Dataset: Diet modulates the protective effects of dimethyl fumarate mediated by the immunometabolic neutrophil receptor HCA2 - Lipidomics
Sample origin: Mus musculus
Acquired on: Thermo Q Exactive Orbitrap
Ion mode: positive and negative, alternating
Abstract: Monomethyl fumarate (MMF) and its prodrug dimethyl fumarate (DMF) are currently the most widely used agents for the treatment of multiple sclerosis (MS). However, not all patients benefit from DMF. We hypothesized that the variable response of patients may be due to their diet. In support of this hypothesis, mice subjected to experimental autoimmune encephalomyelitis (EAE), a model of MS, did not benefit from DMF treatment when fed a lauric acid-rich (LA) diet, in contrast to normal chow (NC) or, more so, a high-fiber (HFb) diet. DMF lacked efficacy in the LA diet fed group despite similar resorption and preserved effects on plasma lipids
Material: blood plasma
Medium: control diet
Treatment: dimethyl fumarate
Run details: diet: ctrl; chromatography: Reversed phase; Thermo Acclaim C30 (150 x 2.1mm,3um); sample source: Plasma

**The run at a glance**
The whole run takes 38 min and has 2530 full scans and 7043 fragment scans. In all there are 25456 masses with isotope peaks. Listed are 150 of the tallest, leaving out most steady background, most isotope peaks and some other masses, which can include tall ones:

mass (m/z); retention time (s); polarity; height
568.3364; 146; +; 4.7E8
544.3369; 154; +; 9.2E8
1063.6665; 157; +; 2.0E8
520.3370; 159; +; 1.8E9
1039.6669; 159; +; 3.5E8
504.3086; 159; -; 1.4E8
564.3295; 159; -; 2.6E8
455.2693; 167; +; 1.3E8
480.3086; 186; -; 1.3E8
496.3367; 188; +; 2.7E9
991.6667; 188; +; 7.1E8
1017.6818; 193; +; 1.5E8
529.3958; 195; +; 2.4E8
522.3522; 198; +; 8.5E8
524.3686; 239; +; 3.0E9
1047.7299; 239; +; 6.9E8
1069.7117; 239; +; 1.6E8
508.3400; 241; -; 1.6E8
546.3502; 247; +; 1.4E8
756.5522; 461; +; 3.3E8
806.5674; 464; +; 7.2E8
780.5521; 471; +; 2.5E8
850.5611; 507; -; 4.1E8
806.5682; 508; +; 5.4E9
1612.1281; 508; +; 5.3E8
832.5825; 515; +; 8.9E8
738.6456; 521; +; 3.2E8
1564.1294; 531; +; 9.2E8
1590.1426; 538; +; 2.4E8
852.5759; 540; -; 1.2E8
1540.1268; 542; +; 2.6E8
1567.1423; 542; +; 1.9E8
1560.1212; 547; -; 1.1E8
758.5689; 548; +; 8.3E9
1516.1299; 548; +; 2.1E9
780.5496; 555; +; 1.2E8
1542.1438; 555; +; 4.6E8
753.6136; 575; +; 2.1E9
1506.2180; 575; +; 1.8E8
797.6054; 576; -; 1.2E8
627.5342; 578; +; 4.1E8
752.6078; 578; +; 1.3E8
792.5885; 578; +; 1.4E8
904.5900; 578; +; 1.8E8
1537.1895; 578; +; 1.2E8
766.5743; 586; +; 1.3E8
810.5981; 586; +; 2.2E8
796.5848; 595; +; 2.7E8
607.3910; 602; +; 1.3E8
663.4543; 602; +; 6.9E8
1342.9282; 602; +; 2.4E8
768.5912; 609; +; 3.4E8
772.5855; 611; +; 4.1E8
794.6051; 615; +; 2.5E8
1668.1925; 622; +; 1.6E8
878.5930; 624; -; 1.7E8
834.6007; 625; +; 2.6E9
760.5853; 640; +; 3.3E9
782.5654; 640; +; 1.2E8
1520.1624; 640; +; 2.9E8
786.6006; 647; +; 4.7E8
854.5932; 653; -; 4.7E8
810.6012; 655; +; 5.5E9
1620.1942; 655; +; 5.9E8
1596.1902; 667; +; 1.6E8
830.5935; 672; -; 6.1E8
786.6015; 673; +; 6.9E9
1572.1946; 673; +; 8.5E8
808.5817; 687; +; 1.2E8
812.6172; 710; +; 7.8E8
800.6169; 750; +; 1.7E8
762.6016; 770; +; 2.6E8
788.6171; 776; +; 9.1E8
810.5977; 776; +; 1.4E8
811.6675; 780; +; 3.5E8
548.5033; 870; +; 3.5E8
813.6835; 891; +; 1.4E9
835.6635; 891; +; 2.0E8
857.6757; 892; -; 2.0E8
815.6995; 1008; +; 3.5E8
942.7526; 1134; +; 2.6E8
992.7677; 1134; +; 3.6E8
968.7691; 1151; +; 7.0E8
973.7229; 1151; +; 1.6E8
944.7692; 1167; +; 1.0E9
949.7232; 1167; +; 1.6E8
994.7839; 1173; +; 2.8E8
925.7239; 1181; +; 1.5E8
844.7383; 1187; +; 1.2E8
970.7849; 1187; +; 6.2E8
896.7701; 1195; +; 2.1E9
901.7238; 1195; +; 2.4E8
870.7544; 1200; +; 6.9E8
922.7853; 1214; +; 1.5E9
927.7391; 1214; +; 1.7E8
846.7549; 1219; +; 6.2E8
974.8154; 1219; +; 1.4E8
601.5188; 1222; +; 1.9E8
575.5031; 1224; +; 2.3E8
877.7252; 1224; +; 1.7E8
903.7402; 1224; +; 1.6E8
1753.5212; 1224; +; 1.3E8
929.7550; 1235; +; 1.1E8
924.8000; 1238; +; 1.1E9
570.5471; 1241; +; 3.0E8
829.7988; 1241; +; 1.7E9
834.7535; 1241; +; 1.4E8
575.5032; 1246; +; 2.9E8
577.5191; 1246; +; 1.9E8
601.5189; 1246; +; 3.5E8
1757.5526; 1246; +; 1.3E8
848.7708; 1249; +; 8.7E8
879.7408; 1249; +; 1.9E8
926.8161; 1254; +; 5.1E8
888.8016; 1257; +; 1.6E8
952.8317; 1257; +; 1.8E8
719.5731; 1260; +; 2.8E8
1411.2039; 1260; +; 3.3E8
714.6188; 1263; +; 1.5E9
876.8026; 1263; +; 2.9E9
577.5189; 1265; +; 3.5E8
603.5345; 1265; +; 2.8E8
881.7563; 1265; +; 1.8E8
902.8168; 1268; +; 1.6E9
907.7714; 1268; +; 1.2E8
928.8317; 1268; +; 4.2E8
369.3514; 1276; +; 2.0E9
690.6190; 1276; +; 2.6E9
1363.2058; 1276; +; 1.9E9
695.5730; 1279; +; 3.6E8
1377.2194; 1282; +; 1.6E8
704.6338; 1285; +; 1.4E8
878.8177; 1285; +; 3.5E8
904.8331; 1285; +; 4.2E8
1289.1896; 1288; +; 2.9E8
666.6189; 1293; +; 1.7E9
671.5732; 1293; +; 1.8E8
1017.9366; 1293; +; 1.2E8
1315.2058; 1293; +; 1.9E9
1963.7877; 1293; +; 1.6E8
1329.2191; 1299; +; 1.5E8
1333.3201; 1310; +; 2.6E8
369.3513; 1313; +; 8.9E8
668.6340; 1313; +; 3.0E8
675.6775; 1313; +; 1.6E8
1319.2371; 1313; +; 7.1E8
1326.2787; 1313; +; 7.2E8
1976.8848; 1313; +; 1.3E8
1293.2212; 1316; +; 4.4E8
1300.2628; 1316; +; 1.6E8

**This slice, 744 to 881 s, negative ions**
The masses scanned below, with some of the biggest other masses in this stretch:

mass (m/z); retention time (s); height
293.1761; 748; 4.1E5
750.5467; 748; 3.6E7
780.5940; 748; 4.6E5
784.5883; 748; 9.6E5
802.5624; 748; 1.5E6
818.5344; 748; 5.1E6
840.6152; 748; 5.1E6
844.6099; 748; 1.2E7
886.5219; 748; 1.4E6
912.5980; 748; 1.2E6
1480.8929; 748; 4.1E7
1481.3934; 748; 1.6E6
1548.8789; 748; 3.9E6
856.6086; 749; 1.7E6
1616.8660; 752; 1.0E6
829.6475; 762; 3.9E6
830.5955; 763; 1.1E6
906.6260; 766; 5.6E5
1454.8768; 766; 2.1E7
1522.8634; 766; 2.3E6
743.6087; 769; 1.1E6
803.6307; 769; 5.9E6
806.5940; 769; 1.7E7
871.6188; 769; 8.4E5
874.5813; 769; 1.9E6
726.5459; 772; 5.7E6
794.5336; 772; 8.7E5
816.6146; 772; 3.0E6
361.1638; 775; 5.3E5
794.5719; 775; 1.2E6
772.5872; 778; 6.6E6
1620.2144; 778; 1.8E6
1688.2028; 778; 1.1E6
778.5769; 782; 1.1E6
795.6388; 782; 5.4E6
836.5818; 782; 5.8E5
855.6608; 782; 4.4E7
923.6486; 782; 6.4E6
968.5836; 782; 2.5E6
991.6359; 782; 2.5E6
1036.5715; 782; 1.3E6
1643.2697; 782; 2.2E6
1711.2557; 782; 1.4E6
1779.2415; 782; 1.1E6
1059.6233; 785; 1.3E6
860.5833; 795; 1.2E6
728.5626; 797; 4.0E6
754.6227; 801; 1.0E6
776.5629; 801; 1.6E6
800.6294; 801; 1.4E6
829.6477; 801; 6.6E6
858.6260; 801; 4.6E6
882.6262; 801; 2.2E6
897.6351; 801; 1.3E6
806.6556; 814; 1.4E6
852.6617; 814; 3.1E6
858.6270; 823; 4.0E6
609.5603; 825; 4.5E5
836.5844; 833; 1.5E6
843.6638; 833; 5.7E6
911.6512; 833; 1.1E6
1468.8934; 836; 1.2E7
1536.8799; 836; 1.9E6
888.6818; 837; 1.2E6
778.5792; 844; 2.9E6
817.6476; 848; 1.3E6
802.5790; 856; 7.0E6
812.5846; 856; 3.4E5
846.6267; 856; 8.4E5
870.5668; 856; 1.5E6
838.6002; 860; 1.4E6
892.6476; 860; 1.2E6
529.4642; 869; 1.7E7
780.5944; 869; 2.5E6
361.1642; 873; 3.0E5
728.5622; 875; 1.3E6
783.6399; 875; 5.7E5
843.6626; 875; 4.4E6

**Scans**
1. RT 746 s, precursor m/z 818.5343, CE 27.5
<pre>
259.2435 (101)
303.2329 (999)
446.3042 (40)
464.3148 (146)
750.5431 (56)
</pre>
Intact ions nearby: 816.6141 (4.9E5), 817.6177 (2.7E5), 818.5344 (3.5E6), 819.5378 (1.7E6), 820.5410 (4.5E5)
Likely the lipid PE O-38:5 (C43H78NO7P, [M-H+HCOONa]-). Another ion of the same compound would help confirm this.

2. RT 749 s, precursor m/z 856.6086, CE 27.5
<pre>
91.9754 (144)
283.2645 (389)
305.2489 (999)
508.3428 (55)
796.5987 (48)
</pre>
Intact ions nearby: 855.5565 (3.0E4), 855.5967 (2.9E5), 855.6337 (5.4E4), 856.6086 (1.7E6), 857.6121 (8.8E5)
Ion C47H87NO10P-, likely [M+HCOO]- of C46H86NO8P; structure open.
Assigned peaks:
m/z 283.2645 C18H35O2-
m/z 305.2489 C20H33O2-
m/z 508.3428 C25H51NO7P-

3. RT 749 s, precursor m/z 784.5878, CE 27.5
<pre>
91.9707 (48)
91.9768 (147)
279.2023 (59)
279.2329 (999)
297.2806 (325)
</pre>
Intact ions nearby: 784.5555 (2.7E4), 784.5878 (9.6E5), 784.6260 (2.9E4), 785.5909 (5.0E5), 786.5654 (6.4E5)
Ion C44H83NO8P-, likely [M-H]- of C44H84NO8P; structure open.
Assigned peaks:
m/z 279.2329 C18H31O2-
m/z 297.2806 C19H37O2-

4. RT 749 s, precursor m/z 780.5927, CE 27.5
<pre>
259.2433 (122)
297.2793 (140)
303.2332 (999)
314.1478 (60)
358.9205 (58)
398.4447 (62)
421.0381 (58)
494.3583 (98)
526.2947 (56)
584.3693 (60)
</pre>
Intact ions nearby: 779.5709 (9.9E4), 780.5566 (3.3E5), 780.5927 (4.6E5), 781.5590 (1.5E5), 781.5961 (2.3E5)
Ion C45H83NO7P-, likely [M-H]- of C45H84NO7P; structure open. Class: Glycerophospholipids.
Assigned peaks:
m/z 259.2433 C19H31-
m/z 297.2793 C19H37O2-
m/z 303.2332 C20H31O2-
m/z 526.2947 C27H45NO7P-

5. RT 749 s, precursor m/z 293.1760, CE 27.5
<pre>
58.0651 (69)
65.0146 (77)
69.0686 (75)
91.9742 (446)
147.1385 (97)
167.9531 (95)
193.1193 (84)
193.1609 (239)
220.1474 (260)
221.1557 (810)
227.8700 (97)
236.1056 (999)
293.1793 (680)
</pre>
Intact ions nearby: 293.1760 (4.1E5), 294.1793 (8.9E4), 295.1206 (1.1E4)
Ion C17H25O4-, likely [M-H]- of C17H26O4; structure open.
Possible structures for C17H26O4 [M-H]- (probability):
CC(C)(C)C1=CC(O)(CCC(=O)O)C=C(C(C)(C)C)C1=O (0.05)
CCOC(=O)C1=CC(O)(C(C)(C)C)C(=O)C(C(C)(C)C)=C1 (0.04)
CCOC(=O)c1cc(O)c(C(C)(C)C)c(C(C)(C)C)c1O (in silico) (0.04)
other (0.87)
Assigned peaks:
m/z 147.1385 C8H19O2- (C9H6O2 lost)
m/z 193.1609 C13H21O- (C4H4O3 lost)
m/z 220.1474 C14H20O2-•
m/z 221.1557 C14H21O2- (C3H4O2 lost)
m/z 236.1056 C13H16O4-•
m/z 293.1793 C17H25O4- precursor

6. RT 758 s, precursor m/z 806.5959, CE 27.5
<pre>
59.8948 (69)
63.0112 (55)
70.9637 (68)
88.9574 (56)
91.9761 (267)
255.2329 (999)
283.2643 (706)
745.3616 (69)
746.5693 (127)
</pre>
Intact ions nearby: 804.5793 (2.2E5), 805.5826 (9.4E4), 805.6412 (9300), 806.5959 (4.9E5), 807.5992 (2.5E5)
PC 16:0_18:0, C42H84NO8P, [M+HCOO]-; phosphatidylcholine by its class-specific fragments.
Assigned peaks:
m/z 255.2329 C16H31O2-
m/z 283.2643 C18H35O2-
m/z 746.5693 C41H81NO8P- (C2H4O2 lost)

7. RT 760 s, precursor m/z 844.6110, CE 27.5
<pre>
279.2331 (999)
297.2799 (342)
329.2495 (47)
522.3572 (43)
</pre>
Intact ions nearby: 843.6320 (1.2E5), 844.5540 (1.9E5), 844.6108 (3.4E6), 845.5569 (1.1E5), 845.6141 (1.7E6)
[M+HCOO]- of PC 18:2_19:0, C45H86NO8P (rule-based lipid annotation).
Assigned peaks:
m/z 279.2331 C18H31O2-
m/z 297.2799 C19H37O2-
m/z 329.2495 C22H33O2-
m/z 522.3572 C26H53NO7P-

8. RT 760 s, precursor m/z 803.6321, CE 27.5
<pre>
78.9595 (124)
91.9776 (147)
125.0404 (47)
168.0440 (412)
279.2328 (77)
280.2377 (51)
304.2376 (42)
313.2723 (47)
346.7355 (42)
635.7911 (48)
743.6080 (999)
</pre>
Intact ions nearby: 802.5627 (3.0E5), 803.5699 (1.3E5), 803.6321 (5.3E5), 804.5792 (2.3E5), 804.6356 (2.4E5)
SM 38:1;O2, C43H87N2O6P, [M+HCOO]-; sphingomyelin by its class-specific fragments.
Assigned peaks:
m/z 78.9595 O3P-
m/z 168.0440 C4H11NO4P-
m/z 279.2328 C18H31O2-
m/z 743.6080 C42H84N2O6P- (C2H4O2 lost)

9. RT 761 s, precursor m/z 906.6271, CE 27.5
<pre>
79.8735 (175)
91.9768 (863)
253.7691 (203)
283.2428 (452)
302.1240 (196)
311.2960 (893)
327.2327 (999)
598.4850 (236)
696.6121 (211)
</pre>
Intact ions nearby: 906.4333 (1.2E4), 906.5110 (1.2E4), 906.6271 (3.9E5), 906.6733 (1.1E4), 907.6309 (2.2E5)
Tentatively the lipid PC 42:6 (C50H88NO8P, [M+HCOO]-).
Assigned peaks:
m/z 283.2428 C21H31-
m/z 311.2960 C20H39O2-

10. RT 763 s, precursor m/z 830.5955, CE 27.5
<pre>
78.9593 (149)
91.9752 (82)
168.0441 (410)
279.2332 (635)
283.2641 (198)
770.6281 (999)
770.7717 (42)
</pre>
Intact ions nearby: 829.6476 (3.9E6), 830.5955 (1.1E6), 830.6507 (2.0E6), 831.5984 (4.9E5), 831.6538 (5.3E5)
The ion is C45H85NO10P-. Class: Glycerophospholipids. The spectrum may be mixed.
Assigned peaks:
m/z 78.9593 O3P-
m/z 168.0441 C4H11NO4P-
m/z 279.2332 C18H31O2-
m/z 283.2641 C18H35O2-

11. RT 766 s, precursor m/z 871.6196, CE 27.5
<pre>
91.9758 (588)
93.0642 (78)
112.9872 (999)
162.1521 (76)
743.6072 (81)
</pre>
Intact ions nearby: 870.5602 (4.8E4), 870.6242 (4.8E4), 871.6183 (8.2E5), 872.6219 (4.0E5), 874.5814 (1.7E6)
Comes out with scan 8, and together they fit one molecule, C43H87N2O6P, as [M+HCOO]- there and [M+HCOO+HCOONa]- here. That would make the ion C45H89N2NaO10P-.
Assigned peaks:
m/z 112.9872 C2H2NaO4-

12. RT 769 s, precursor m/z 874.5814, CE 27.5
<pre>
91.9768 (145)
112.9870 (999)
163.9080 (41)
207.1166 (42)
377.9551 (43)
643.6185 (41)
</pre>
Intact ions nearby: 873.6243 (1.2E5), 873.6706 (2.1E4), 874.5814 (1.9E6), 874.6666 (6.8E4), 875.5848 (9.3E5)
Comes out with scan 6, and together they fit one molecule, C42H84NO8P, as [M+HCOO]- there and [M+HCOO+HCOONa]- here. From this scan alone: Tentative composition C46H85NO12P-.

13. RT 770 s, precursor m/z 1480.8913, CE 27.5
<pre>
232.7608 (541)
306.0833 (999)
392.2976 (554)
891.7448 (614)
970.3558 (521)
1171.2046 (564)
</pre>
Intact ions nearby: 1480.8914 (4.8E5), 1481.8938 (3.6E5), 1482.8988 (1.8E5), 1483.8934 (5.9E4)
Ion C73H130N3O27-, likely [M-H]- of C73H131N3O27; structure open. A better scan would help confirm this.
Possible structures for C73H131N3O27 [M-H]- (probability):
CCCCCCCCC=CCCCCCCCCCCCCCC(=O)NC(COC1OC(CO)C(OC2OC(CO)C(OC3OC(CO)C(O)C(O)C3NC(C)=O)C(OC3(C(=O)O)CC(O)C(NC(=O)CO)C(C(O)C(O)CO)O3)C2O)C(O)C1O)C(O)C=CCCCCCCCCCCCCC (0.34)
other (0.66)
Assigned peaks:
m/z 306.0833 C11H16NO9-
m/z 392.2976 C27H38NO-
m/z 970.3558 C39H60N3O25-

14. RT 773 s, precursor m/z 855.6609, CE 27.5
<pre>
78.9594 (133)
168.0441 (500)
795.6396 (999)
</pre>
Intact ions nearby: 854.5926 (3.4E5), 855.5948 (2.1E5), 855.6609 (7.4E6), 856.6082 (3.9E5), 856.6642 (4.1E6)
sphingomyelin; SM 42:3;O2; C47H91N2O6P; [M+HCOO]-.
Assigned peaks:
m/z 78.9594 O3P-
m/z 168.0441 C4H11NO4P-
m/z 795.6396 C46H88N2O6P- (C2H4O2 lost)

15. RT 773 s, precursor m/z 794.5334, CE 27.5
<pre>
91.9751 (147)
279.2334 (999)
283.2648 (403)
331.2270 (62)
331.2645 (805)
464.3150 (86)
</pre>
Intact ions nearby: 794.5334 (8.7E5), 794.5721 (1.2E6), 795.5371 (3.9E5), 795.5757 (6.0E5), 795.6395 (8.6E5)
Likely the lipid PE O-36:3 (C41H78NO7P, [M-H+HCOONa]-). Another ion of the same compound would help confirm this. The spectrum may be mixed.
Assigned peaks:
m/z 283.2648 C18H35O2-

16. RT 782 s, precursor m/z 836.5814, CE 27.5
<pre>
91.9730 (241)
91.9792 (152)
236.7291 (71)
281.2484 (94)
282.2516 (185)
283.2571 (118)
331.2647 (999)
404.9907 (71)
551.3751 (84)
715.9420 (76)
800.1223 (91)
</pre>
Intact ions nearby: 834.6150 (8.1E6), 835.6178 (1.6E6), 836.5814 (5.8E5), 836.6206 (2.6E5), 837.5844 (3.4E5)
Tentative composition C47H83NO9P-. Another ion of the same compound would help confirm this.
Assigned peaks:
m/z 281.2484 C18H33O2-
m/z 331.2647 C22H35O2-
m/z 551.3751 C28H56O8P-

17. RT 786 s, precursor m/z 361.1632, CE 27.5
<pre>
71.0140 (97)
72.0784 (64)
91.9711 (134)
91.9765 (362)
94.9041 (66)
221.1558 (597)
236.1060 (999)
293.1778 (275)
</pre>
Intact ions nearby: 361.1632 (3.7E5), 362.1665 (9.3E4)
Low-mass fragments fit 71.0140 C3H3O2-. Ranked ion formulas (unconfirmed): C20H25O6-, score 0.49. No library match.

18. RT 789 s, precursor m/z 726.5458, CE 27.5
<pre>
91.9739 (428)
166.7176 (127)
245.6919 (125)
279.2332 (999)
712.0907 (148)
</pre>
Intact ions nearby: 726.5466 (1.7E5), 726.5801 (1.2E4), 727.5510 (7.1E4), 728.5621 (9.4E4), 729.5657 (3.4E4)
This mass peaks at the same time as that of scan 15, and the two masses fit one molecule, C41H78NO7P, as [M-H+HCOONa]- there and [M-H]- here. Likely the lipid PE O-36:3 (C41H78NO7P, [M-H]-).
Assigned peaks:
m/z 279.2332 C18H31O2-

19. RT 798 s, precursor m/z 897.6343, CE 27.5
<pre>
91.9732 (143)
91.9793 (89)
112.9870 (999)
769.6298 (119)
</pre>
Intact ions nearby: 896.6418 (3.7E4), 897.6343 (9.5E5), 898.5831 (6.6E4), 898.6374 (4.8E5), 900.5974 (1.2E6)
Tentative composition C47H91N2NaO10P-. Another ion of the same compound would help confirm this.
Assigned peaks:
m/z 112.9870 C2H2NaO4-

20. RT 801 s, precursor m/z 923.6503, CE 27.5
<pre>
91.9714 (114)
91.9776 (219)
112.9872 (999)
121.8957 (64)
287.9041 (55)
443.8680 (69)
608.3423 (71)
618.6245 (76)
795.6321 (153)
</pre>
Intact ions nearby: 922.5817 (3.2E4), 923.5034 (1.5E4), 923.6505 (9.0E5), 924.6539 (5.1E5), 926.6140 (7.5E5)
This mass peaks at the same time as that of scan 14, and together they fit one molecule, C47H91N2O6P, as [M+HCOO]- there and [M+HCOO+HCOONa]- here. That would make the ion C49H93N2NaO10P-.
Assigned peaks:
m/z 112.9872 C2H2NaO4-
m/z 618.6245 C41H80NO2-

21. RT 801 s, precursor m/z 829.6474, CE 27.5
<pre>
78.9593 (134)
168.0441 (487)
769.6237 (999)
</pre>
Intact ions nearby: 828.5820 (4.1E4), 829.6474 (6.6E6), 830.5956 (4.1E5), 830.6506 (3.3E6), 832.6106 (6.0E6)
Lipid SM 40:2;O2 (C45H89N2O6P, [M+HCOO]-); chains and positions are not fixed.
Assigned peaks:
m/z 78.9593 O3P-
m/z 168.0441 C4H11NO4P-
m/z 769.6237 C44H86N2O6P- (C2H4O2 lost)

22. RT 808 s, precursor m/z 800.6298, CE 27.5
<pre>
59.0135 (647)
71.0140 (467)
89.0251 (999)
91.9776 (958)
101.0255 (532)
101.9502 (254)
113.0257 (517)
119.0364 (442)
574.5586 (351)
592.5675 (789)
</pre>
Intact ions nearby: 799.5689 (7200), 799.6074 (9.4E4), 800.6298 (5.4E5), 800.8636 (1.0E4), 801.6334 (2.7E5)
Tentative composition C45H86NO10-.
Assigned peaks:
m/z 59.0135 C2H3O2-
m/z 71.0140 C3H3O2-
m/z 89.0251 C3H5O3-
m/z 101.0255 C4H5O3-
m/z 113.0257 C5H5O3-
m/z 119.0364 C4H7O4-
m/z 574.5586 C38H72NO2-
m/z 592.5675 C38H74NO3-

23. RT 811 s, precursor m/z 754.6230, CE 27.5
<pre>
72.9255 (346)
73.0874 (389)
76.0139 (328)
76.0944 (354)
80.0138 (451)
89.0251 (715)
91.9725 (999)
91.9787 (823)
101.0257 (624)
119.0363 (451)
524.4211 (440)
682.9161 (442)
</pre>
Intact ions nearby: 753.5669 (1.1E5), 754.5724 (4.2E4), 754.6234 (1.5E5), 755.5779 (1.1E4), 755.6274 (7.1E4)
Tentative composition C44H84NO8-. Some main peaks are unassigned, so the spectrum may be mixed.

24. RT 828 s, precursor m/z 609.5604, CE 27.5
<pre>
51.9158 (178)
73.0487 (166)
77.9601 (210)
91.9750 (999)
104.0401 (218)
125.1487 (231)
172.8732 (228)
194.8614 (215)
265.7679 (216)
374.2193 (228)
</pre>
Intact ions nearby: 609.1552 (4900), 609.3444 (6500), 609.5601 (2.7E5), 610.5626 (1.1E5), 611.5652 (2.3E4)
Likely inorganic or metal-containing ion.

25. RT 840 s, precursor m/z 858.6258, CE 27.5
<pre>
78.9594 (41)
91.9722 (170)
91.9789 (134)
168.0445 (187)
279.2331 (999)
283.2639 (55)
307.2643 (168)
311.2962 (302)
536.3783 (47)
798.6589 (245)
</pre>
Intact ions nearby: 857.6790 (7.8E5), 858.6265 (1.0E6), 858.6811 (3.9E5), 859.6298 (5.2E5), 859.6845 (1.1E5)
Ion C47H89NO10P-, likely [M+HCOO]- of C46H88NO8P; structure open. Class: Glycerophospholipids. A better scan would help confirm this.
Assigned peaks:
m/z 78.9594 O3P-
m/z 168.0445 C4H11NO4P-
m/z 279.2331 C18H31O2-
m/z 283.2639 C18H35O2-
m/z 307.2643 C20H35O2-
m/z 311.2962 C20H39O2-

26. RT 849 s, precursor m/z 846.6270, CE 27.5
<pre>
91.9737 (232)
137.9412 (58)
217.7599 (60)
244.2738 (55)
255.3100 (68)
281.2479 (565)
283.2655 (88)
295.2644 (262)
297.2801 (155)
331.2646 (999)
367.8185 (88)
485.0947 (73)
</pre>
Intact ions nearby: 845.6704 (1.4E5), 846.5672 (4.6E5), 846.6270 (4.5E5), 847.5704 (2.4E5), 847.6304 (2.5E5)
Ion C46H89NO10P-, likely [M+HCOO]- of C45H88NO8P; structure open. A better scan would help confirm this. The spectrum may be mixed.
Assigned peaks:
m/z 281.2479 C18H33O2-
m/z 283.2655 C18H35O2-
m/z 295.2644 C19H35O2-
m/z 297.2801 C19H37O2-
m/z 331.2646 C22H35O2-

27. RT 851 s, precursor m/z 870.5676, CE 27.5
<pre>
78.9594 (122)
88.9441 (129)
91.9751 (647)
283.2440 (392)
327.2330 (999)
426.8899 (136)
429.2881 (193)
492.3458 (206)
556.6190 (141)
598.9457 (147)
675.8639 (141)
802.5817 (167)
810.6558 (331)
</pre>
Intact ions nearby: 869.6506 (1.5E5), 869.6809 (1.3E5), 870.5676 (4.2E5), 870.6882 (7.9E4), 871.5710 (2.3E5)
Likely the lipid PE O-42:7 (C47H82NO7P, [M-H+HCOONa]-). Another ion of the same compound would help confirm this.
Assigned peaks:
m/z 78.9594 O3P-
m/z 283.2440 C21H31-

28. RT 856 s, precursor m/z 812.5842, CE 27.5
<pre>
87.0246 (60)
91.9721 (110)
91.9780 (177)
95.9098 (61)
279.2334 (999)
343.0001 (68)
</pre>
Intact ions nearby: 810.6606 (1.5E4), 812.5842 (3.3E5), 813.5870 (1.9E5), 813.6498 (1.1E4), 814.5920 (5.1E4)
Tentative composition C45H83NO9P-. A better scan would help confirm this.
Assigned peaks:
m/z 279.2334 C18H31O2-

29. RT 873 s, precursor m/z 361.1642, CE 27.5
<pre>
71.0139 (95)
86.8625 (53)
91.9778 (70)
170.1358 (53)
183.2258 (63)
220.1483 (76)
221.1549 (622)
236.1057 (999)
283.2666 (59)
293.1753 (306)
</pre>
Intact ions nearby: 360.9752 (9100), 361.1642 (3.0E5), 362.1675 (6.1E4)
Tentative composition C18H26NaO6-. Another ion of the same compound would help confirm this.
Assigned peaks:
m/z 71.0139 C3H3O2-
m/z 221.1549 C14H21O2- (C4H5NaO4 lost)
m/z 236.1057 C13H16O4-•

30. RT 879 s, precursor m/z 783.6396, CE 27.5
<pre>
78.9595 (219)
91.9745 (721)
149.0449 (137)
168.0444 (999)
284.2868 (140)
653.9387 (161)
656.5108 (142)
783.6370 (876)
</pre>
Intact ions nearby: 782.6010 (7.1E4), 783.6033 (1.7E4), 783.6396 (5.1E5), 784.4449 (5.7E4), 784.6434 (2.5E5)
Tentative composition C45H88N2O6P-. Another ion of the same compound would help confirm this.

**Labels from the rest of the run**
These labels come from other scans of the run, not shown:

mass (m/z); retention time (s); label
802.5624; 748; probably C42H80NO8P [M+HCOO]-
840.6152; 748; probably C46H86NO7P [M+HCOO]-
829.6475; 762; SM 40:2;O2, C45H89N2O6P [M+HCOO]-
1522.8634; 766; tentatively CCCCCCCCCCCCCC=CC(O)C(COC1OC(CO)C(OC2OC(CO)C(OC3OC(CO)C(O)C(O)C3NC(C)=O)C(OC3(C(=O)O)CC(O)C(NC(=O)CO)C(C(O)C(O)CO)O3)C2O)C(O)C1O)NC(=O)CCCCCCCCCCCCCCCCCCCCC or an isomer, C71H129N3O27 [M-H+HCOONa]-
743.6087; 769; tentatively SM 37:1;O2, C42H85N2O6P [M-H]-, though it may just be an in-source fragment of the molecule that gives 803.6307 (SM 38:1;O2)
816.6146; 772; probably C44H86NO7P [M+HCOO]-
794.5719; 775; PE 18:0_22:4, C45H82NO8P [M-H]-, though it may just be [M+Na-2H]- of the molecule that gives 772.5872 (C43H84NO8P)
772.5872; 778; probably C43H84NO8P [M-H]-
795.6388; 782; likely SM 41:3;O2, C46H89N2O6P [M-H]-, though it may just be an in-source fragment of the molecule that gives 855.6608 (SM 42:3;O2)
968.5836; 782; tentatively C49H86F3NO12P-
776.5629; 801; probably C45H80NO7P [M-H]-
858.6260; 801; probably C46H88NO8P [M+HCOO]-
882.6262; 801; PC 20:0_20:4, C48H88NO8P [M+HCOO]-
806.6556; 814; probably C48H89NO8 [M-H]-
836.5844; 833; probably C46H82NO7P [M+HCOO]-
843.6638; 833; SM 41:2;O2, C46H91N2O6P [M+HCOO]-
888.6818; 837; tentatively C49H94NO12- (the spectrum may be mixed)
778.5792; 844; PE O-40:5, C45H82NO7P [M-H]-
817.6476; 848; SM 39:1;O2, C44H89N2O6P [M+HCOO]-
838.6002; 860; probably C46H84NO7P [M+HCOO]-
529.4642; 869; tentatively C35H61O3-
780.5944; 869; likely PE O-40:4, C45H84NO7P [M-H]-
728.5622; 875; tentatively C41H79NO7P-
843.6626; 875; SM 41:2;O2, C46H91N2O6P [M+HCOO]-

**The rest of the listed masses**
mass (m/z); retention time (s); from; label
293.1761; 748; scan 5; probably C17H26O4 [M-H]-
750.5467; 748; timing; probably [M-H]- of the molecule that gives 818.5344 (likely PE O-38:5)
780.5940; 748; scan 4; probably C45H84NO7P [M-H]-
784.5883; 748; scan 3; probably C44H84NO8P [M-H]-
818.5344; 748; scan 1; likely PE O-38:5, C43H78NO7P [M-H+HCOONa]-
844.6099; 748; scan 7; PC 18:2_19:0, C45H86NO8P [M+HCOO]-
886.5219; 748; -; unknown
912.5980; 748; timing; probably [M+HCOO+HCOONa]- of the molecule that gives 844.6099 (PC 18:2_19:0)
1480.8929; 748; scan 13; probably C73H131N3O27 [M-H]-
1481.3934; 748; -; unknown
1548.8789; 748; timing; probably [M-H+HCOONa]- of the molecule that gives 1480.8929 (C73H131N3O27)
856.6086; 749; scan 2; probably C46H86NO8P [M+HCOO]-
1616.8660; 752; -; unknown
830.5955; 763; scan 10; C45H85NO10P- (the spectrum may be mixed)
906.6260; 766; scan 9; tentatively PC 42:6, C50H88NO8P [M+HCOO]-
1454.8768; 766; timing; probably [M-H]- of the molecule that gives 1522.8634 (C71H129N3O27)
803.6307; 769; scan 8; SM 38:1;O2, C43H87N2O6P [M+HCOO]-
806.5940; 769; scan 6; PC 16:0_18:0, C42H84NO8P [M+HCOO]-
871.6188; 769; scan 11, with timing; probably [M+HCOO+HCOONa]- of the molecule that gives 803.6307 (SM 38:1;O2)
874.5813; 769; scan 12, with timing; tentatively C46H85NO12P-, though it may just be [M+HCOO+HCOONa]- of the molecule that gives 806.5940 (PC 16:0_18:0)
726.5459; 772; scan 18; likely PE O-36:3, C41H78NO7P [M-H]-
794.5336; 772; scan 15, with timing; probably [M-H+HCOONa]- of the molecule that gives 726.5459 (likely PE O-36:3)
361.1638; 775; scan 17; unknown
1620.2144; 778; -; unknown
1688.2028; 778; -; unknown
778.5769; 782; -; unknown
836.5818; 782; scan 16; tentatively C47H83NO9P-
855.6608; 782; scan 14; SM 42:3;O2, C47H91N2O6P [M+HCOO]-
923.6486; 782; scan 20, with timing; probably [M+HCOO+HCOONa]- of the molecule that gives 855.6608 (SM 42:3;O2)
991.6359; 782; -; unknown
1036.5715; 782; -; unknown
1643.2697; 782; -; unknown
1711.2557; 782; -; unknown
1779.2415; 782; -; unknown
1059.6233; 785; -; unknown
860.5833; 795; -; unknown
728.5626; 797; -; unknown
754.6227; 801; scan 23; tentatively C44H84NO8- (the spectrum may be mixed)
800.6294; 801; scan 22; tentatively C45H86NO10-
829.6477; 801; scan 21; SM 40:2;O2, C45H89N2O6P [M+HCOO]-
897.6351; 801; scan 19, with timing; probably [M+HCOO+HCOONa]- of the molecule that gives 829.6477 (SM 40:2;O2)
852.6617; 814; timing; probably [M+HCOO]- of the molecule that gives 806.6556 (C48H89NO8)
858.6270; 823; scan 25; probably C46H88NO8P [M+HCOO]-
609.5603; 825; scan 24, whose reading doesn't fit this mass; unknown
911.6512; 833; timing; probably [M+HCOO+HCOONa]- of the molecule that gives 843.6638 (SM 41:2;O2)
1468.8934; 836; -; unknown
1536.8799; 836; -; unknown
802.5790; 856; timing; probably [M-H]- of the molecule that gives 870.5668 (likely PE O-42:7)
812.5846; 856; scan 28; tentatively C45H83NO9P-
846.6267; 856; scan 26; probably C45H88NO8P [M+HCOO]- (the spectrum may be mixed)
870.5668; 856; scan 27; likely PE O-42:7, C47H82NO7P [M-H+HCOONa]-
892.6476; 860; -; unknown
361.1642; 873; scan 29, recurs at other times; tentatively C18H26NaO6- (perhaps background, or a peak's tail)
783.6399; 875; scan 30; tentatively C45H88N2O6P-

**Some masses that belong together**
- At 748 s, 2 masses probably come from one molecule, PC 18:2_19:0 (C45H86NO8P): 844.6099 [M+HCOO]- and 912.5980 [M+HCOO+HCOONa]-.
- At 748 s, 2 masses probably come from one molecule, likely PE O-38:5 (C43H78NO7P): 818.5344 [M-H+HCOONa]- and 750.5467 [M-H]-.
- At 748 s, 2 masses probably come from one molecule, C73H131N3O27: 1480.8929 [M-H]- and 1548.8789 [M-H+HCOONa]-.
- At 766 s, 2 masses probably come from one molecule, tentatively CCCCCCCCCCCCCC=CC(O)C(COC1OC(CO)C(OC2OC(CO)C(OC3OC(CO)C(O)C(O)C3NC(C)=O)C(OC3(C(=O)O)CC(O)C(NC(=O)CO)C(C(O)C(O)CO)O3)C2O)C(O)C1O)NC(=O)CCCCCCCCCCCCCCCCCCCCC or an isomer (C71H129N3O27): 1522.8634 [M-H+HCOONa]- and 1454.8768 [M-H]-.
- At 769 s, 2 masses probably come from one molecule, SM 38:1;O2 (C43H87N2O6P): 803.6307 [M+HCOO]- and 871.6188 [M+HCOO+HCOONa]-.
- At 772 s, 2 masses probably come from one molecule, likely PE O-36:3 (C41H78NO7P): 726.5459 [M-H]- and 794.5336 [M-H+HCOONa]-.
- At 782 s, 2 masses probably come from one molecule, SM 42:3;O2 (C47H91N2O6P): 855.6608 [M+HCOO]- and 923.6486 [M+HCOO+HCOONa]-.
- At 801 s, 2 masses probably come from one molecule, SM 40:2;O2 (C45H89N2O6P): 829.6477 [M+HCOO]- and 897.6351 [M+HCOO+HCOONa]-.
- At 814 s, 2 masses probably come from one molecule, C48H89NO8: 806.6556 [M-H]- and 852.6617 [M+HCOO]-.
- At 833 s, 2 masses probably come from one molecule, SM 41:2;O2 (C46H91N2O6P): 843.6638 [M+HCOO]- and 911.6512 [M+HCOO+HCOONa]-.
- At 856 s, 2 masses probably come from one molecule, likely PE O-42:7 (C47H82NO7P): 870.5668 [M-H+HCOONa]- and 802.5790 [M-H]-.